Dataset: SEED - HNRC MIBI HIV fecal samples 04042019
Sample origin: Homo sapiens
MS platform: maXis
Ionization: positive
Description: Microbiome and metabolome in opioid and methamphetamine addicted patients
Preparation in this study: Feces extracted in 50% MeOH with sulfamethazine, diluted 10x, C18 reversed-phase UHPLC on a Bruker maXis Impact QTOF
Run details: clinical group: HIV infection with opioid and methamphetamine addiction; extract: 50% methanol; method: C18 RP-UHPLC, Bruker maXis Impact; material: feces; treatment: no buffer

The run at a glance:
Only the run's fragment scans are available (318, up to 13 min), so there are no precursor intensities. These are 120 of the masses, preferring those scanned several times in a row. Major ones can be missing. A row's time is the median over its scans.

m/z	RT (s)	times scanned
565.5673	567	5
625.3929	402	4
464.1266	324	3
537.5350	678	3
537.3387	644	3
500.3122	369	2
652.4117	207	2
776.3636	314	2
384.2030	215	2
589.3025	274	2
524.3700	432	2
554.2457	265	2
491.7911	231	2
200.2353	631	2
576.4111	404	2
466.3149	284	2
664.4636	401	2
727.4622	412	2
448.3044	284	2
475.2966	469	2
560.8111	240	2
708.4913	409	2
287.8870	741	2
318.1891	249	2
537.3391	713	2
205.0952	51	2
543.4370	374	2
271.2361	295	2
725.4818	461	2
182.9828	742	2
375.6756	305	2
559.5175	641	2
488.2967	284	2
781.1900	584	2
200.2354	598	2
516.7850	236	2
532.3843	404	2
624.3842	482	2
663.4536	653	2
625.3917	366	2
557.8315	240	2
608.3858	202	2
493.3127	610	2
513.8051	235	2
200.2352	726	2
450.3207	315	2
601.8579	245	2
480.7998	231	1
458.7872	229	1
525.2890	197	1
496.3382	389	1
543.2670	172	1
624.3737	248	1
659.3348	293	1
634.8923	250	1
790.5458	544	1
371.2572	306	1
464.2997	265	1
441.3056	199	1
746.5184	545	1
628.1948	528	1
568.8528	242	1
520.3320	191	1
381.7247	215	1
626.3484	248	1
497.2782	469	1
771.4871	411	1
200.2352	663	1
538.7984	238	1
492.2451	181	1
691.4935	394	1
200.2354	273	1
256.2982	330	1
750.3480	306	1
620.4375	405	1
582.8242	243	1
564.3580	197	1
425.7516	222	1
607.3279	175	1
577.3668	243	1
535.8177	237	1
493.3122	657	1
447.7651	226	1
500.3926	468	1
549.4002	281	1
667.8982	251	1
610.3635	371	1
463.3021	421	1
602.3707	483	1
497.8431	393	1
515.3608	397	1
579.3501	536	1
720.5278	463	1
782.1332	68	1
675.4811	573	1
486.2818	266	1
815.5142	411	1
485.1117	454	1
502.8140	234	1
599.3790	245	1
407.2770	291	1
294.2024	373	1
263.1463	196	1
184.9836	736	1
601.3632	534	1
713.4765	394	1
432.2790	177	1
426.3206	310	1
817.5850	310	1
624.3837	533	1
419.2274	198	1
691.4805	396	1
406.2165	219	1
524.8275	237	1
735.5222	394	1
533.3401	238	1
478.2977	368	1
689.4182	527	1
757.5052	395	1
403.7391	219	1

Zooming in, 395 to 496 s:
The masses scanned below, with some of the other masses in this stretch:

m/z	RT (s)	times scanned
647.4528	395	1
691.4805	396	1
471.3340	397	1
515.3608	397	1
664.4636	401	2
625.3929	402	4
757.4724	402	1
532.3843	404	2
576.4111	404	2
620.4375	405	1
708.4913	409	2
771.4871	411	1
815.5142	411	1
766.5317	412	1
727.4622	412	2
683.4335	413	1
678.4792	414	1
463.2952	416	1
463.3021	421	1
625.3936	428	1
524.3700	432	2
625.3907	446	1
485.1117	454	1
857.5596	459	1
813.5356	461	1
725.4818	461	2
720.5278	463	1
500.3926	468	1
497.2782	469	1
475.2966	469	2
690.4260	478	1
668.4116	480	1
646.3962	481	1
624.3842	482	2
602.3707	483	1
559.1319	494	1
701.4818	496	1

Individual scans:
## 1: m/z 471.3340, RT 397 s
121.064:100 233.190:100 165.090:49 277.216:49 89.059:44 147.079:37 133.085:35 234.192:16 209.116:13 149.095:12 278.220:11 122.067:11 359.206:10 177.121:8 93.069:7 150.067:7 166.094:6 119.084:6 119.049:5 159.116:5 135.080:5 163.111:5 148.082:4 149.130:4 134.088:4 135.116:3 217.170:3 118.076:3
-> Ion C26H47O7+, likely [M+H]+ of C26H46O7; structure open. This scan alone may not settle the call.
Fragment ions:
93.069 C7H9+
119.049 C8H7O+
119.084 C9H11+
121.064 C8H9O+
135.080 C9H11O+
147.079 C10H11O+
149.095 C10H13O+
159.116 C12H15+
165.090 C10H13O2+
209.116 C12H17O3+
Candidates for C26H46O7 [M+H]+, with the chance of each:
CC(C)(C)CC(C)(C)c1ccc(OCCOCCOCCOCCOCCOCCO)cc1: 0.46
none of these: 0.54

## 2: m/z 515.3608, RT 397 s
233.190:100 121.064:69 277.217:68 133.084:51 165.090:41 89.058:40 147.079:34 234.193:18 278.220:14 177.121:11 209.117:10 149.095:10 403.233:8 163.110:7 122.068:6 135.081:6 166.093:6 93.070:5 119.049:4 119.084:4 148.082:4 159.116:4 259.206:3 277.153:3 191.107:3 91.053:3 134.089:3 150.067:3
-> Composition C28H51O8+; not identified further.
Fragment ions:
93.070 C7H9+
119.049 C8H7O+
119.084 C9H11+
121.064 C8H9O+
147.079 C10H11O+
149.095 C10H13O+
163.110 C11H15O+
165.090 C10H13O2+

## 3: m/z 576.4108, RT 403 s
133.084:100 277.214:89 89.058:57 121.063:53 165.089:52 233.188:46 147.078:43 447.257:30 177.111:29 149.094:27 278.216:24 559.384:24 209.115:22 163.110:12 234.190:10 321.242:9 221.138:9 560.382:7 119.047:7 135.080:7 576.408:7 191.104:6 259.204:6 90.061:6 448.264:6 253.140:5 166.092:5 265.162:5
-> Tentatively Anapoe-X-114, CC(C)(C)CC(C)(C)c1ccc(OCCOCCOCCOCCOCCOCCOCCOCCO)cc1 (C30H54O9, [M+NH4]+).
Fragment ions:
89.058 C4H9O2+
119.047 C8H7O+
121.063 C8H9O+
133.084 C6H13O3+
135.080 C9H11O+
147.078 C10H11O+
149.094 C10H13O+
163.110 C11H15O+
165.089 C10H13O2+
177.111 C8H17O4+
191.104 C12H15O2+
209.115 C12H17O3+
221.138 C10H21O5+
233.188 C16H25O+
253.140 C14H21O4+
259.204 C18H27O+
265.162 C12H25O6+
277.214 C18H29O2+
447.257 C22H39O9+
576.408 C30H58NO9+ (precursor)
Candidates for C30H54O9 [M+NH4]+, with the chance of each:
Anapoe-X-114, CC(C)(C)CC(C)(C)c1ccc(OCCOCCOCCOCCOCCOCCOCCOCCO)cc1: 0.58
none of these: 0.42

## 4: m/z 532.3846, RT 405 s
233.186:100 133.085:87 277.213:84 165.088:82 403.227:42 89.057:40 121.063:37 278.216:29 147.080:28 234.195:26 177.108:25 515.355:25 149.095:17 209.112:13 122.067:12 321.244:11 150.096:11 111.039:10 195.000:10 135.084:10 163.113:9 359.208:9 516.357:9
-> [M+NH4]+ of C28H50O8, probably CC(C)(C)CC(C)(C)c1ccc(OCCOCCOCCOCCOCCOCCOCCO)cc1. Class: Benzene and substituted derivatives.
Fragment ions:
121.063 C8H9O+
149.095 C10H13O+
165.088 C10H13O2+
233.186 C16H25O+ from *CCOc1ccc(C(C)(C)CC(C)(C)C)cc1
277.213 C18H29O2+ from *CCOCCOc1ccc(C(C)(C)CC(C)(C)C)cc1
403.227 C20H35O8+ from *c1ccc(OCCOCCOCCOCCOCCOCCOCCO)cc1
515.355 C28H51O8+ (NH3 lost)
Candidates for C28H50O8 [M+NH4]+, with the chance of each:
CC(C)(C)CC(C)(C)c1ccc(OCCOCCOCCOCCOCCOCCOCCO)cc1: 0.75
none of these: 0.25

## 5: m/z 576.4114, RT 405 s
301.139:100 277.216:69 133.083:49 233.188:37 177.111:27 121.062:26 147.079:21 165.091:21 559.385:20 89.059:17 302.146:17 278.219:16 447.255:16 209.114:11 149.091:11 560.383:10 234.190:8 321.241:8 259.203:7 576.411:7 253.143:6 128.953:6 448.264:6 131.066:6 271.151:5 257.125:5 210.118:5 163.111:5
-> Tentatively Anapoe-X-114, CC(C)(C)CC(C)(C)c1ccc(OCCOCCOCCOCCOCCOCCOCCOCCO)cc1 (C30H54O9, [M+NH4]+).
Fragment ions:
89.059 C4H9O2+
133.083 C6H13O3+
147.079 C10H11O+
163.111 C11H15O+
177.111 C8H17O4+
209.114 C12H17O3+
233.188 C16H25O+
259.203 C18H27O+
271.151 C14H23O5+
301.139 C18H21O4+
447.255 C22H39O9+
Candidates for C30H54O9 [M+NH4]+, with the chance of each:
Anapoe-X-114, CC(C)(C)CC(C)(C)c1ccc(OCCOCCOCCOCCOCCOCCOCCOCCO)cc1: 0.69
CCCCCCCCc1ccc(OCCOCCOCCOCCOCCOCCOCCOCCO)cc1: 0.04
none of these: 0.27

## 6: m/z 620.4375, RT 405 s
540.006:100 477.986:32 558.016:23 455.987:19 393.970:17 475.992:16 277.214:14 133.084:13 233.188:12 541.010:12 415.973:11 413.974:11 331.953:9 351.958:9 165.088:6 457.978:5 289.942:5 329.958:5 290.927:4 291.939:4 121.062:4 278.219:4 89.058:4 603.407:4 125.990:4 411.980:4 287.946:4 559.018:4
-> Composition C32H62NO10+; not identified further. This scan alone may not settle the call. Some main peaks are unassigned, so the spectrum may be mixed.

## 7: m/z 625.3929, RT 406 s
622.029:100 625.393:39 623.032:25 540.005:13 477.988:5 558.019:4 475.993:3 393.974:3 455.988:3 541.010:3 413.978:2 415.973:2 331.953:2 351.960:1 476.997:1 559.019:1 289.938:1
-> Composition C32H58NaO10+; not identified further. Another ion of the same compound would help confirm this. Some main peaks are unassigned, so the spectrum may be mixed.

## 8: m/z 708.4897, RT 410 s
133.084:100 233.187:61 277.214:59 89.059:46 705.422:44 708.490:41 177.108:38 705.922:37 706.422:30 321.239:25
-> Ion C36H70NO12+, likely [M+NH4]+ of C36H66O12; structure open. This scan alone may not settle the call.
Fragment ions:
89.059 C4H9O2+
133.084 C6H13O3+
233.187 C16H25O+
277.214 C18H29O2+
321.239 C20H33O3+
Candidates for C36H66O12 [M+NH4]+, with the chance of each:
Octoxynol-11, CC(C)(C)CC(C)(C)c1ccc(OCCOCCOCCOCCOCCOCCOCCOCCOCCOCCOCCO)cc1: 0.42
CCCCCCCCc1ccc(OCCOCCOCCOCCOCCOCCOCCOCCOCCOCCOCCO)cc1: 0.09
none of these: 0.49

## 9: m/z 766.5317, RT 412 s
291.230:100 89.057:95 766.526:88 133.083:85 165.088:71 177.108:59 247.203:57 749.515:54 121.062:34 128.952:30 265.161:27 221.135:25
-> Tentative composition C39H76NO13+.
Fragment ions:
121.062 C8H9O+
133.083 C6H13O3+
165.088 C10H13O2+
221.135 C10H21O5+
247.203 C17H27O+
265.161 C12H25O6+
291.230 C19H31O2+
766.526 C39H76NO13+ (precursor)

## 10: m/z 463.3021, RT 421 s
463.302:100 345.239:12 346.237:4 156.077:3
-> Tentative composition C25H44NaO6+. Class: Prenol lipids.

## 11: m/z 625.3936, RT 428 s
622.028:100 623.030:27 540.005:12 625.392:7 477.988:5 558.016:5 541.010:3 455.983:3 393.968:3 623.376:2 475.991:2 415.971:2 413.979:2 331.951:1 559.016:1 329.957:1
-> Composition C32H58NaO10+; not identified further. Another ion of the same compound would help confirm this. Some main peaks are unassigned, so the spectrum may be mixed.

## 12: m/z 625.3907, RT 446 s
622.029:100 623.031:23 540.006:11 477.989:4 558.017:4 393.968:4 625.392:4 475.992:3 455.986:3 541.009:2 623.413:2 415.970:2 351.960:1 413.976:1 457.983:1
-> Tentative composition C32H58NaO10+. Another ion of the same compound would help confirm this. Some main peaks are unassigned, so the spectrum may be mixed.

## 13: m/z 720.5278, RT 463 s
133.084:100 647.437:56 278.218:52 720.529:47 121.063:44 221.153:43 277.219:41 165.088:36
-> Ion C38H74NO11+, likely [M+NH4]+ of C38H70O11; structure open. This scan alone may not settle the call.
Fragment ions:
121.063 C8H9O+
165.088 C10H13O2+
221.153 C14H21O2+

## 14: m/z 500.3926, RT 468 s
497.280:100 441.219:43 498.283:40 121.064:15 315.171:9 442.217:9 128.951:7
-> Tentative composition C28H54NO6+. This scan alone may not settle the call. Some main peaks are unassigned, so the spectrum may be mixed.

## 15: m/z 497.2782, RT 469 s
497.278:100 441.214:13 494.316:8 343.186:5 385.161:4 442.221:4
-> Composition C28H43NaO4P+; not identified further. Another ion of the same compound would help confirm this.

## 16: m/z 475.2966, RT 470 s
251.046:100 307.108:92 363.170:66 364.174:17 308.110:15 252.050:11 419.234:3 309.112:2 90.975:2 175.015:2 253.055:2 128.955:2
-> Ion C28H44O4P+, likely [M+H]+ of C28H43O4P; structure open. Class: Organic phosphoric acids and derivatives.
Fragment ions:
307.108 C16H20O4P+
363.170 C20H28O4P+

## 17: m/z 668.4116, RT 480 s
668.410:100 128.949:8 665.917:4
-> Tentative composition C36H62NO8S+. This scan alone may not settle the call.

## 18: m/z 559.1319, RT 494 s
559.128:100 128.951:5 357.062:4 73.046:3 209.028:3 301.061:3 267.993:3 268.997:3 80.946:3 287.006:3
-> Reads as siloxane background ion. This scan alone may not settle the call.

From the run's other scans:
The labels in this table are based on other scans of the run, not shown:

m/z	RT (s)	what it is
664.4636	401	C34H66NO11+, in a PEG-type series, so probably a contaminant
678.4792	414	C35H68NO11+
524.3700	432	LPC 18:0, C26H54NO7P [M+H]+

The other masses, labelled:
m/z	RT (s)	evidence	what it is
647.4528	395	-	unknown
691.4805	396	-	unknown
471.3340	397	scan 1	probably C26H46O7 [M+H]+
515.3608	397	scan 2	C28H51O8+
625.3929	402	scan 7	probably C32H58NaO10+ (the spectrum may be mixed)
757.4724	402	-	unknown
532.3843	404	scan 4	likely CC(C)(C)CC(C)(C)c1ccc(OCCOCCOCCOCCOCCOCCOCCO)cc1, C28H50O8 [M+NH4]+, usually a lab contaminant
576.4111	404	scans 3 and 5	tentatively Anapoe-X-114, C30H54O9 [M+NH4]+, usually a lab contaminant
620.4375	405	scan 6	probably C32H62NO10+ (the spectrum may be mixed), in a PEG-type series, so probably a contaminant
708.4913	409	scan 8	probably C36H66O12 [M+NH4]+, in a PEG-type series, so probably a contaminant
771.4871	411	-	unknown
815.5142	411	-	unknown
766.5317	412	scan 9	tentatively C39H76NO13+
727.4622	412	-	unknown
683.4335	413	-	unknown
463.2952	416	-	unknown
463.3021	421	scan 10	tentatively C25H44NaO6+
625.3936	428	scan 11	probably C32H58NaO10+ (the spectrum may be mixed)
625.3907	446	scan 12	tentatively C32H58NaO10+ (the spectrum may be mixed)
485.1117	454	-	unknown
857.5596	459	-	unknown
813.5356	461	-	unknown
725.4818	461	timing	probably [M+Na]+ of the molecule that gives 720.5278 (C38H70O11)
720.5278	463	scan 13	probably C38H70O11 [M+NH4]+
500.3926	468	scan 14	tentatively C28H54NO6+ (the spectrum may be mixed)
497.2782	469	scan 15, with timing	probably [M+Na]+ of the molecule that gives 475.2966 (C28H43O4P)
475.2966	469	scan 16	probably C28H43O4P [M+H]+
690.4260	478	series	probably a PEG-type polymer or detergent, one of a series with steps of C2H4O
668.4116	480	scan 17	tentatively C36H62NO8S+, in a PEG-type series, so probably a contaminant
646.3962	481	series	probably a PEG-type polymer or detergent, one of a series with steps of C2H4O
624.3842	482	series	probably a PEG-type polymer or detergent, one of a series with steps of C2H4O
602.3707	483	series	probably a PEG-type polymer or detergent, one of a series with steps of C2H4O
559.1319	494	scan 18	probably a siloxane background ion
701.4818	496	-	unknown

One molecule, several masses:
- At 463 s, 2 masses probably come from one molecule, C38H70O11: 720.5278 [M+NH4]+ and 725.4818 [M+Na]+.
- At 469 s, 2 masses probably come from one molecule, C28H43O4P: 475.2966 [M+H]+ and 497.2782 [M+Na]+.